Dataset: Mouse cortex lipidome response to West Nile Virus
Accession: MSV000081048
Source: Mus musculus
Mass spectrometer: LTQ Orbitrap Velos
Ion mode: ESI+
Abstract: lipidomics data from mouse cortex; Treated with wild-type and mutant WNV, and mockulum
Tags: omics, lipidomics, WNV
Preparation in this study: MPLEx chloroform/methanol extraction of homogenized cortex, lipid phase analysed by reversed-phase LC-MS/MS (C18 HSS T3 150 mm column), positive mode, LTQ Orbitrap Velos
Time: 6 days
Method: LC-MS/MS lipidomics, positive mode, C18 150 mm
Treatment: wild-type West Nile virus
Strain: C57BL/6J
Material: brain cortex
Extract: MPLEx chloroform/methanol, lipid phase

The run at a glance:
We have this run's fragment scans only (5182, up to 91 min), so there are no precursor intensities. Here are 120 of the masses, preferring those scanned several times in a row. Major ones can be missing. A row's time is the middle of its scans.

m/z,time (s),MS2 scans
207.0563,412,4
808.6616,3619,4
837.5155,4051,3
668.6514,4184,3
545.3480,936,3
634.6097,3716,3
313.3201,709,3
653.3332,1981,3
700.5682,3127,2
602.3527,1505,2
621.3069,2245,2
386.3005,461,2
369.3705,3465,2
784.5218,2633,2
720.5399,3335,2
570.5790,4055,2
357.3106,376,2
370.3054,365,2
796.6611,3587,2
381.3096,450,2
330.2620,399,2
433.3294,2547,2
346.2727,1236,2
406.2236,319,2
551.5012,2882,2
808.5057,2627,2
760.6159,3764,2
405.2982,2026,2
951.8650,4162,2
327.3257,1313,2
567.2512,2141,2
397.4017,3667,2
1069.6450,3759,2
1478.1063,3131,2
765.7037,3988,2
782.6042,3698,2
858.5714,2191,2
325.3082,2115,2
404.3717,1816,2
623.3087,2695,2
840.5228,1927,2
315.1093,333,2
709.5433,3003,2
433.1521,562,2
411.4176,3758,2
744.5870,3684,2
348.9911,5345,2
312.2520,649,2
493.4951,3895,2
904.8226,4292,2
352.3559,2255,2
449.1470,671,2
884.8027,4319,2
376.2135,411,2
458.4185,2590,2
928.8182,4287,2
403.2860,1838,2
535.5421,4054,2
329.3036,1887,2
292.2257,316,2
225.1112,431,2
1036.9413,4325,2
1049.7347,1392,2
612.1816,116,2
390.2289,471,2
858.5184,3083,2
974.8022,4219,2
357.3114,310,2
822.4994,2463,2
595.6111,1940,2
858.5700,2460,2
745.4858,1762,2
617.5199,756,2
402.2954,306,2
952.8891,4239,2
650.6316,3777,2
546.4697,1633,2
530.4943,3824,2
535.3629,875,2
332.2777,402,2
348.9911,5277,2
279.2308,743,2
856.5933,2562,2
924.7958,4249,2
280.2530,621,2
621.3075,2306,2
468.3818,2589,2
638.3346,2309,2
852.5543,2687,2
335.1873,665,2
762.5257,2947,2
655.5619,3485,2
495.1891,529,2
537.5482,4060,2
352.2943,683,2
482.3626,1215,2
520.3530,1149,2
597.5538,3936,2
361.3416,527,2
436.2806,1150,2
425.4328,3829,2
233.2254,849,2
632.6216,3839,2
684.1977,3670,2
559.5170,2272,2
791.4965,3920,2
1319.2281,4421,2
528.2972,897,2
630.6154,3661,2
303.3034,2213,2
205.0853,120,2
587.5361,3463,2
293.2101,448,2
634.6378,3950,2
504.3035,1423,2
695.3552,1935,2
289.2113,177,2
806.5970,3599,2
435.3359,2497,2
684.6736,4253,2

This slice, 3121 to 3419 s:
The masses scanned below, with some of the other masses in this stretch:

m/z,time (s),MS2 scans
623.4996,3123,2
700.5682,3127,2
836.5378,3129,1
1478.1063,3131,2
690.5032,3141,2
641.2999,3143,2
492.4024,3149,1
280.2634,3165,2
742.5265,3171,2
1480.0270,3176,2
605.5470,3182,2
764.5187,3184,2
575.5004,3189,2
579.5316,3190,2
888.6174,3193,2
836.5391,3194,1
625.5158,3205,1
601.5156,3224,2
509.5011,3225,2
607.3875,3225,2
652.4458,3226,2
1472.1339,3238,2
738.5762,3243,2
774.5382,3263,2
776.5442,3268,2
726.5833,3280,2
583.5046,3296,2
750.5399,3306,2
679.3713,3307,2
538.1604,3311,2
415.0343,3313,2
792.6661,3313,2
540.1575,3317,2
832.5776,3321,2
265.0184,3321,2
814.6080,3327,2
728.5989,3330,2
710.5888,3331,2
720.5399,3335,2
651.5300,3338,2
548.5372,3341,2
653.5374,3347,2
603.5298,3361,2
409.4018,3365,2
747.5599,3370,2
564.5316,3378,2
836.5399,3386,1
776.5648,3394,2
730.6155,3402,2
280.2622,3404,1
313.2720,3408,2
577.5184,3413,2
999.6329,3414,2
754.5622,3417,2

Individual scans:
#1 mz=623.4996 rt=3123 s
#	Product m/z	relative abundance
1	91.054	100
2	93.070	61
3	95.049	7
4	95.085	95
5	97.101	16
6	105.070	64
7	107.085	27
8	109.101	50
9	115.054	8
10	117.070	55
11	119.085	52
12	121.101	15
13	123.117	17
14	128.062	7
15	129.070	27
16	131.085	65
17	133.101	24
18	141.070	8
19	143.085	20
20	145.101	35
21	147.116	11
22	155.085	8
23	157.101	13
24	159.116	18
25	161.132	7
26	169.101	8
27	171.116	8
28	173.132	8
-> Composition C41H67O4+; not identified further. Estimated probability 0.98.
Annotated peaks:
91.054 C7H7+
93.070 C7H9+
95.049 C6H7O+
95.085 C7H11+
97.101 C7H13+
105.070 C8H9+
107.085 C8H11+
109.101 C8H13+
115.054 C9H7+
117.070 C9H9+
119.085 C9H11+
121.101 C9H13+
123.117 C9H15+
129.070 C10H9+
131.085 C10H11+
133.101 C10H13+
141.070 C11H9+
143.085 C11H11+
145.101 C11H13+
147.116 C11H15+
155.085 C12H11+
157.101 C12H13+
159.116 C12H15+
161.132 C12H17+
169.101 C13H13+
171.116 C13H15+
173.132 C13H17+

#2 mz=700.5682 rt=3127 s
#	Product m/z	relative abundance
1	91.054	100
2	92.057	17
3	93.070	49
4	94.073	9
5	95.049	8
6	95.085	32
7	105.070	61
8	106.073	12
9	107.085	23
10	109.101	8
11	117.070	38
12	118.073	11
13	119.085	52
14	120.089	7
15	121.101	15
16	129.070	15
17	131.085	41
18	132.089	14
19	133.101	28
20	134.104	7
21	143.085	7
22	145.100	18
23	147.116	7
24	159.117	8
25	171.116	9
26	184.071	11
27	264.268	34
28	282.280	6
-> [M+H]+ of HexCer 18:1;O2/16:0, C40H77NO8 (rule-based lipid annotation).
Annotated peaks:
91.054 C7H7+
93.070 C7H9+
95.049 C6H7O+
95.085 C7H11+
105.070 C8H9+
107.085 C8H11+
109.101 C8H13+
117.070 C9H9+
119.085 C9H11+
121.101 C9H13+
129.070 C10H9+
131.085 C10H11+
133.101 C10H13+
143.085 C11H11+
145.100 C11H13+
147.116 C11H15+
159.117 C12H15+
171.116 C13H15+
264.268 C18H34N+
282.280 C18H36NO+

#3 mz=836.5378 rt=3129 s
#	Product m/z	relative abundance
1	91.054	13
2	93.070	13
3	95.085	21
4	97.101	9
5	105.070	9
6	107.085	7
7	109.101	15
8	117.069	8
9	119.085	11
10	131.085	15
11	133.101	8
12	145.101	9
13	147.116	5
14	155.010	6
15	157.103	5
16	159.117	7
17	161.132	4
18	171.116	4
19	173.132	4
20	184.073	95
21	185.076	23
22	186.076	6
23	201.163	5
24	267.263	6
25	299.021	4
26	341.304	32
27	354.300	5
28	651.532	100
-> Fragments are those of a phosphatidylserine. Mass fits PS 40:6, C46H78NO10P, as [M+H]+. Sum composition; the individual chains are not resolved.
Annotated peaks:
91.054 C7H7+
93.070 C7H9+
95.085 C7H11+
97.101 C7H13+
105.070 C8H9+
107.085 C8H11+
109.101 C8H13+
117.069 C9H9+
119.085 C9H11+
131.085 C10H11+
133.101 C10H13+
145.101 C11H13+
147.116 C11H15+
155.010 C3H8O5P+
159.117 C12H15+
161.132 C12H17+
171.116 C13H15+
173.132 C13H17+
201.163 C15H21+
341.304 C21H41O3+
354.300 C21H40NO3+

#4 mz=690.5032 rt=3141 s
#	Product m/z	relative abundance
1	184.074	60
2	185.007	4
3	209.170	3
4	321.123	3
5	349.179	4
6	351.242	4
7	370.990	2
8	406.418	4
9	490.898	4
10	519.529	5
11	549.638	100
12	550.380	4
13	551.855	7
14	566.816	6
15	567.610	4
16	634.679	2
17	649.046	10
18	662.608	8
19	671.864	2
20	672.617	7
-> [M+H]+ of PC 29:1, C37H72NO8P (rule-based lipid annotation).

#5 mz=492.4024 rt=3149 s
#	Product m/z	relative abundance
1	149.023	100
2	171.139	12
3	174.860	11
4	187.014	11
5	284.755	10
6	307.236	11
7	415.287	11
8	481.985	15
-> Ion formula probably C30H54NO4+. Estimated probability 0.74.
Annotated peaks:
149.023 C8H5O3+

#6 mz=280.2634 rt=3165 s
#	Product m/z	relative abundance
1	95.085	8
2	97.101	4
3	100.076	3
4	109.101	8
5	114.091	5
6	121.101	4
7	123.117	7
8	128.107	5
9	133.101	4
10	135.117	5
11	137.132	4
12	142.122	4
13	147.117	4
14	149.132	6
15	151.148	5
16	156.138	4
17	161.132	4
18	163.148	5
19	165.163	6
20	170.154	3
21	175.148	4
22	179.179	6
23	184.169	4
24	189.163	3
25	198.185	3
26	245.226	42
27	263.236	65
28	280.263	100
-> Composition C18H34NO+; not identified further. Estimated probability 1.00.
Annotated peaks:
95.085 C7H11+
97.101 C7H13+
100.076 C5H10NO+
109.101 C8H13+
114.091 C6H12NO+
121.101 C9H13+
123.117 C9H15+
128.107 C7H14NO+
133.101 C10H13+
135.117 C10H15+
137.132 C10H17+
142.122 C8H16NO+
147.117 C11H15+
149.132 C11H17+
151.148 C11H19+
156.138 C9H18NO+
163.148 C12H19+
165.163 C12H21+
170.154 C10H20NO+
179.179 C13H23+
184.169 C11H22NO+ (loss of C7H12)
198.185 C12H24NO+ (loss of C6H10)
245.226 C18H29+ (loss of H2O + NH3)
263.236 C18H31O+ (loss of NH3)
280.263 C18H34NO+ precursor

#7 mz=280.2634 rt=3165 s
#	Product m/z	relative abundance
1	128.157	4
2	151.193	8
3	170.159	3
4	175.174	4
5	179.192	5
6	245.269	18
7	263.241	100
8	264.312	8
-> Composition C18H34NO+; not identified further. A better scan would help confirm this. Much of the strong signal is not assigned to this ion.

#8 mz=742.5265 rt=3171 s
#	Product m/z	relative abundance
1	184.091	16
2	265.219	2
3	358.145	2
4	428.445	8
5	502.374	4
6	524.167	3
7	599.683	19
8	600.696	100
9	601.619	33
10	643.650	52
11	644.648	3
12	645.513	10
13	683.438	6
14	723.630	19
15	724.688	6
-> Composition C41H75NO8P+; not identified further. What was isolated is the M+2 isotope of that ion.

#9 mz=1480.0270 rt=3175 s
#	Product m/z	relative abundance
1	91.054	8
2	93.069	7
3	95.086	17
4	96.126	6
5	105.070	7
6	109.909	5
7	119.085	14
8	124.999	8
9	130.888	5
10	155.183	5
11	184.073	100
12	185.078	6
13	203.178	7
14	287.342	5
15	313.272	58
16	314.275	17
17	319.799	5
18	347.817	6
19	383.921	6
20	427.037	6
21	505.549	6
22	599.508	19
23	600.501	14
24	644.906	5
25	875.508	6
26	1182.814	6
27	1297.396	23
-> Likely the lipid PE 36:4 (C41H74NO8P, [2M+H]+). Another ion of the same compound would help confirm this. Estimated probability 0.87.
Annotated peaks:
91.054 C7H7+
93.069 C7H9+
95.086 C7H11+
105.070 C8H9+
119.085 C9H11+
124.999 C2H6O4P+
184.073 C5H15NO4P+
203.178 C15H23+
313.272 C19H37O3+

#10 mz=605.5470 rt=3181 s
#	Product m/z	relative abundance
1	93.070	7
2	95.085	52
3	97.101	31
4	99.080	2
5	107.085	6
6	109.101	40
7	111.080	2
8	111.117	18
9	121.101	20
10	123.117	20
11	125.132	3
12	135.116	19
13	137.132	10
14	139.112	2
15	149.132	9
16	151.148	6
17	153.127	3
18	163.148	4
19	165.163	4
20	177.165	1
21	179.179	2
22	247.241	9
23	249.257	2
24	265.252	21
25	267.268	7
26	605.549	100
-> Ion C39H73O4+, likely [M+H-H2O]+ of C39H74O5; structure open. Estimated probability 0.95.
Annotated peaks:
93.070 C7H9+
95.085 C7H11+
97.101 C7H13+
107.085 C8H11+
109.101 C8H13+
111.117 C8H15+
121.101 C9H13+
123.117 C9H15+
125.132 C9H17+
135.116 C10H15+
137.132 C10H17+
149.132 C11H17+
151.148 C11H19+
153.127 C10H17O+
163.148 C12H19+
165.163 C12H21+
247.241 C18H31+
249.257 C18H33+
265.252 C18H33O+
267.268 C18H35O+
605.549 C39H73O4+ precursor

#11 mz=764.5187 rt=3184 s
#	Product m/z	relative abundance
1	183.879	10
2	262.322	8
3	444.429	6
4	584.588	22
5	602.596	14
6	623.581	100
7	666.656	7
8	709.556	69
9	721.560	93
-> Ion formula probably C43H75NO8P+. Much of the strong signal is not assigned to this ion.

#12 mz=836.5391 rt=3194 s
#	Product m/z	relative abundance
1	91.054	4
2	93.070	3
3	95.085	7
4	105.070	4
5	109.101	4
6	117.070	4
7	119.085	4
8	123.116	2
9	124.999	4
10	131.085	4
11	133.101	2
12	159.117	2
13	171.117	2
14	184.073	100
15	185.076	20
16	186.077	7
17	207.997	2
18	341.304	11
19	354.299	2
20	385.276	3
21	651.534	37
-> [M+H]+ of PS 40:6, C46H78NO10P (rule-based lipid annotation). Only the total of carbons and double bonds is known.
Annotated peaks:
91.054 C7H7+
95.085 C7H11+
105.070 C8H9+
109.101 C8H13+
131.085 C10H11+
341.304 C21H41O3+

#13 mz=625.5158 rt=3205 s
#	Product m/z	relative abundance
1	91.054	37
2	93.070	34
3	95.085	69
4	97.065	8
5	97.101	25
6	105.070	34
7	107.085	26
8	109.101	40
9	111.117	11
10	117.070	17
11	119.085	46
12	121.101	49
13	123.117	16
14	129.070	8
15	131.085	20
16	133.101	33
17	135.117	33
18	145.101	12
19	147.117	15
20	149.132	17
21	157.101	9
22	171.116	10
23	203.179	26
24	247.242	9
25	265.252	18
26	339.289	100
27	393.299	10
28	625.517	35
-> Ion C41H69O4+, likely [M+H-H2O]+ of C41H70O5; structure open. Estimated probability 0.98. Likely class: Glycerolipids.
Annotated peaks:
91.054 C7H7+
93.070 C7H9+
95.085 C7H11+
97.065 C6H9O+
97.101 C7H13+
105.070 C8H9+
107.085 C8H11+
109.101 C8H13+
111.117 C8H15+
117.070 C9H9+
119.085 C9H11+
121.101 C9H13+
123.117 C9H15+
129.070 C10H9+
131.085 C10H11+
133.101 C10H13+
135.117 C10H15+
145.101 C11H13+
147.117 C11H15+
149.132 C11H17+
157.101 C12H13+
171.116 C13H15+
203.179 C15H23+
247.242 C18H31+
265.252 C18H33O+
339.289 C21H39O3+
393.299 C24H41O4+
625.517 C41H69O4+ precursor

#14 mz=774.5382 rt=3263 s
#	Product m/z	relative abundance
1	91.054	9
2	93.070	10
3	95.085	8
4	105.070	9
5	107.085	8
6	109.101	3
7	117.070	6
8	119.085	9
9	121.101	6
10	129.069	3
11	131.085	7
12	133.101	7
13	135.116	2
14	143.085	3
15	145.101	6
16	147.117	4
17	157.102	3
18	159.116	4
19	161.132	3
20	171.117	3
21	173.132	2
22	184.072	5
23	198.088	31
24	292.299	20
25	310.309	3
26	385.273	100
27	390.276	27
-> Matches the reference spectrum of PE O-40:8: C45H76NO7P, ion [M+H]+. Only the total of carbons and double bonds is known.
Annotated peaks:
91.054 C7H7+
93.070 C7H9+
95.085 C7H11+
105.070 C8H9+
107.085 C8H11+
109.101 C8H13+
117.070 C9H9+
119.085 C9H11+
121.101 C9H13+
129.069 C10H9+
131.085 C10H11+
133.101 C10H13+
135.116 C10H15+
143.085 C11H11+
145.101 C11H13+
147.117 C11H15+
157.102 C12H13+
159.116 C12H15+
161.132 C12H17+
171.117 C13H15+
173.132 C13H17+
184.072 C5H15NO4P+
198.088 C6H17NO4P+
292.299 C20H38N+
310.309 C20H40NO+
385.273 C25H37O3+
390.276 C20H41NO4P+

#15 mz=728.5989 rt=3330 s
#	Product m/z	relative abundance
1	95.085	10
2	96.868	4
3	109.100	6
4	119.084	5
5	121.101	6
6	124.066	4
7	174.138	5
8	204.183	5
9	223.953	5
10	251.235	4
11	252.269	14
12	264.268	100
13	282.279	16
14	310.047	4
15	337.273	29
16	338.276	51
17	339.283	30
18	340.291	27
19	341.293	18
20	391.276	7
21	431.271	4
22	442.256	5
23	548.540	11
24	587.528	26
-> Lipid: HexCer 18:1;O2/18:0 (C42H81NO8, [M+H]+).
Annotated peaks:
95.085 C7H11+
109.100 C8H13+
121.101 C9H13+
252.269 C17H34N+
264.268 C18H34N+
282.279 C18H36NO+
337.273 C21H37O3+
548.540 C36H70NO2+

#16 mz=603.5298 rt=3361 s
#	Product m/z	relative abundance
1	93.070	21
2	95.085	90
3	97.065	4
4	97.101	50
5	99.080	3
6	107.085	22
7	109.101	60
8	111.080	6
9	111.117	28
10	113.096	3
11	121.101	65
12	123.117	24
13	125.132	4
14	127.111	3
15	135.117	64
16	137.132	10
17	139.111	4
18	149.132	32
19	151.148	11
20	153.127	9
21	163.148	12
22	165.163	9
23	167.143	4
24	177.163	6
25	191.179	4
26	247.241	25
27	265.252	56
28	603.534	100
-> Ion C39H71O4+, likely [M+H-H2O]+ of C39H72O5; structure open. Estimated probability 0.96.
Annotated peaks:
93.070 C7H9+
95.085 C7H11+
97.101 C7H13+
107.085 C8H11+
109.101 C8H13+
111.080 C7H11O+
111.117 C8H15+
121.101 C9H13+
123.117 C9H15+
135.117 C10H15+
137.132 C10H17+
139.111 C9H15O+
149.132 C11H17+
151.148 C11H19+
153.127 C10H17O+
163.148 C12H19+
165.163 C12H21+
167.143 C11H19O+
177.163 C13H21+
191.179 C14H23+
247.241 C18H31+
265.252 C18H33O+
603.534 C39H71O4+ precursor

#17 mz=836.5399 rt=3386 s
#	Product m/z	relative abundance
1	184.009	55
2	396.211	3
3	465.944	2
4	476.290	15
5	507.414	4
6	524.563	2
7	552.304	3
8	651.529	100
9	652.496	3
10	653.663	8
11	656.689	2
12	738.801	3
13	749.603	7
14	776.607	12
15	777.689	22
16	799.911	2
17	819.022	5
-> Level 3: PS 40:6 | C46H78NO10P | [M+H]+.
Annotated peaks:
476.290 C27H43NO4P+
507.414 C28H60O5P+

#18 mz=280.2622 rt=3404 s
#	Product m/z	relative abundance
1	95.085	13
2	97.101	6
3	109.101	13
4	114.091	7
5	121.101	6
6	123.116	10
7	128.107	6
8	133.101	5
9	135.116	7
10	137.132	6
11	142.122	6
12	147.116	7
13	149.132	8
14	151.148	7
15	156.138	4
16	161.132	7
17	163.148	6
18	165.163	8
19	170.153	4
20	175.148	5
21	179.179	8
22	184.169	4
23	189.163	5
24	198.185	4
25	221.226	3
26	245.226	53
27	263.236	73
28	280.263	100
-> Ion C18H34NO+, likely [M+H]+ of C18H33NO; structure open. Estimated probability 0.88. Likely class: Fatty Acyls.
Annotated peaks:
95.085 C7H11+
97.101 C7H13+
109.101 C8H13+
114.091 C6H12NO+
121.101 C9H13+
123.116 C9H15+
128.107 C7H14NO+
133.101 C10H13+
135.116 C10H15+
137.132 C10H17+
142.122 C8H16NO+
147.116 C11H15+
149.132 C11H17+
151.148 C11H19+
156.138 C9H18NO+
163.148 C12H19+
165.163 C12H21+
170.153 C10H20NO+
179.179 C13H23+
184.169 C11H22NO+ (loss of C7H12)
198.185 C12H24NO+ (loss of C6H10)
221.226 C16H29+ (loss of C2H5NO)
245.226 C18H29+ (loss of H2O + NH3)
263.236 C18H31O+ (loss of NH3)
280.263 C18H34NO+ precursor

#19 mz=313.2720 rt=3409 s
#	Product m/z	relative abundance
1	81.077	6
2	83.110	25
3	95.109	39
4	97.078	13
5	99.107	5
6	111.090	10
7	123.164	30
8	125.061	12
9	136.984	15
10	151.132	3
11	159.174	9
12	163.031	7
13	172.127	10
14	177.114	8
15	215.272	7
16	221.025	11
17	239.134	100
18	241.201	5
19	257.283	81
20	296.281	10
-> Composition C19H37O3+; not identified further. A better scan would help confirm this.

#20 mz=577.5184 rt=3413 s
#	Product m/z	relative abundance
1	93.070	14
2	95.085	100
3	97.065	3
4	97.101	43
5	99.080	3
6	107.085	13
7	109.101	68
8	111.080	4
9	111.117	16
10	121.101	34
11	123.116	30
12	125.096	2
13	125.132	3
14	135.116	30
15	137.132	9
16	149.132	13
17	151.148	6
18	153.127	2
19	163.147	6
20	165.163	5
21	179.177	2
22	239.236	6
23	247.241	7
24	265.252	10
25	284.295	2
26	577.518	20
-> Composition C37H69O4+; not identified further. Estimated probability 1.00. Likely class: Glycerolipids.
Annotated peaks:
93.070 C7H9+
95.085 C7H11+
97.101 C7H13+
107.085 C8H11+
109.101 C8H13+
111.080 C7H11O+
111.117 C8H15+
121.101 C9H13+
123.116 C9H15+
135.116 C10H15+
137.132 C10H17+
149.132 C11H17+
151.148 C11H19+
163.147 C12H19+
165.163 C12H21+
239.236 C16H31O+
247.241 C18H31+
265.252 C18H33O+
577.518 C37H69O4+ precursor

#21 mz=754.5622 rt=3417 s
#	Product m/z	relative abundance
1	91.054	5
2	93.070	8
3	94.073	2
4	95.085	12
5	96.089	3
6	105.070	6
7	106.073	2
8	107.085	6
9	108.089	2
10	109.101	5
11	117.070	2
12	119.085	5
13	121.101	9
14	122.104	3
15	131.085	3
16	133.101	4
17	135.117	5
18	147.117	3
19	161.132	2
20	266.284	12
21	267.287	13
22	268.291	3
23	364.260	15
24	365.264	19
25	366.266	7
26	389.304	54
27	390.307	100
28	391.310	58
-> Low-mass fragments fit 135.117 C10H15+, 121.101 C9H13+, 119.085 C9H11+, 107.085 C8H11+, 105.070 C8H9+, 95.085 C7H11+, 93.070 C7H9+, 91.054 C7H7+. Formula: undetermined. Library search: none.

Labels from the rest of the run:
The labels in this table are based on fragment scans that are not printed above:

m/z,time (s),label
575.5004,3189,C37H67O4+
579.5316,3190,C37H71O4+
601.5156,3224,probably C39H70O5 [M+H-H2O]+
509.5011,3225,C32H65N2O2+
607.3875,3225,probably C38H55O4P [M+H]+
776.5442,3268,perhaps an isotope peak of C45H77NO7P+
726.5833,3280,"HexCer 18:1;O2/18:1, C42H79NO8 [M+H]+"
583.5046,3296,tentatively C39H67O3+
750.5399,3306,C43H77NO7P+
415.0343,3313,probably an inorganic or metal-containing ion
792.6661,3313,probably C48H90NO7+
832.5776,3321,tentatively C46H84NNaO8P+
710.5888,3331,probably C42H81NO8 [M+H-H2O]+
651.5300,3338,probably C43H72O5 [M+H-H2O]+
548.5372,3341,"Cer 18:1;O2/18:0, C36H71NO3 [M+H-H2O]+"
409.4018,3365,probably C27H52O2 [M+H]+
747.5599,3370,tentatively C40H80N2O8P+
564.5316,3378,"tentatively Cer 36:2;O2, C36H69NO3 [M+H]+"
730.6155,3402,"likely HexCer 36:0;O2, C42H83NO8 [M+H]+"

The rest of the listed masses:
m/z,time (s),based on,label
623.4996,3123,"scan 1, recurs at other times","C41H67O4+ (perhaps background, or a peak's tail)"
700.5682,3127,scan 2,"HexCer 18:1;O2/16:0, C40H77NO8 [M+H]+"
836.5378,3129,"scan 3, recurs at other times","PS 40:6, C46H78NO10P [M+H]+ (perhaps background, or a peak's tail)"
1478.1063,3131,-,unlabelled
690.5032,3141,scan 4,"PC 29:1, C37H72NO8P [M+H]+"
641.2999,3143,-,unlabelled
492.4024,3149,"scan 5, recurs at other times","tentatively C30H54NO4+ (perhaps background, or a peak's tail)"
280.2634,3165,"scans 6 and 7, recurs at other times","C18H34NO+ (perhaps background, or a peak's tail)"
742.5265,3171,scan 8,perhaps an isotope peak of C41H75NO8P+
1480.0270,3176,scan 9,"likely PE 36:4, C41H74NO8P [2M+H]+"
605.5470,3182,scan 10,probably C39H74O5 [M+H-H2O]+
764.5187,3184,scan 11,tentatively C43H75NO8P+ (the spectrum may be mixed)
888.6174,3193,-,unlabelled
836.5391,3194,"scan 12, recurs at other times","PS 40:6, C46H78NO10P [M+H]+ (perhaps background, or a peak's tail)"
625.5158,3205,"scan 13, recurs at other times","probably C41H70O5 [M+H-H2O]+ (perhaps background, or a peak's tail)"
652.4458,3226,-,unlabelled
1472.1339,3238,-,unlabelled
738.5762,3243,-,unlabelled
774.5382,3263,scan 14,"putatively PE O-40:8, C45H76NO7P [M+H]+"
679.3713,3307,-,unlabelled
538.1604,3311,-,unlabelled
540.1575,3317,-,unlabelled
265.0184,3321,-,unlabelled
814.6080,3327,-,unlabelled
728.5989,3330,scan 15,"HexCer 18:1;O2/18:0, C42H81NO8 [M+H]+"
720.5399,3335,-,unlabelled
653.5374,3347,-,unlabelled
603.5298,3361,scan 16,probably C39H72O5 [M+H-H2O]+
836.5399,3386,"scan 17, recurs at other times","PS 40:6, C46H78NO10P [M+H]+ (perhaps background, or a peak's tail)"
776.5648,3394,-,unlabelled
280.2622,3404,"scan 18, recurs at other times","probably C18H33NO [M+H]+ (perhaps background, or a peak's tail)"
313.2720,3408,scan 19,probably C19H37O3+
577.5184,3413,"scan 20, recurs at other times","C37H69O4+ (perhaps background, or a peak's tail)"
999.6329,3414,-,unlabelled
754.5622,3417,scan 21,unlabelled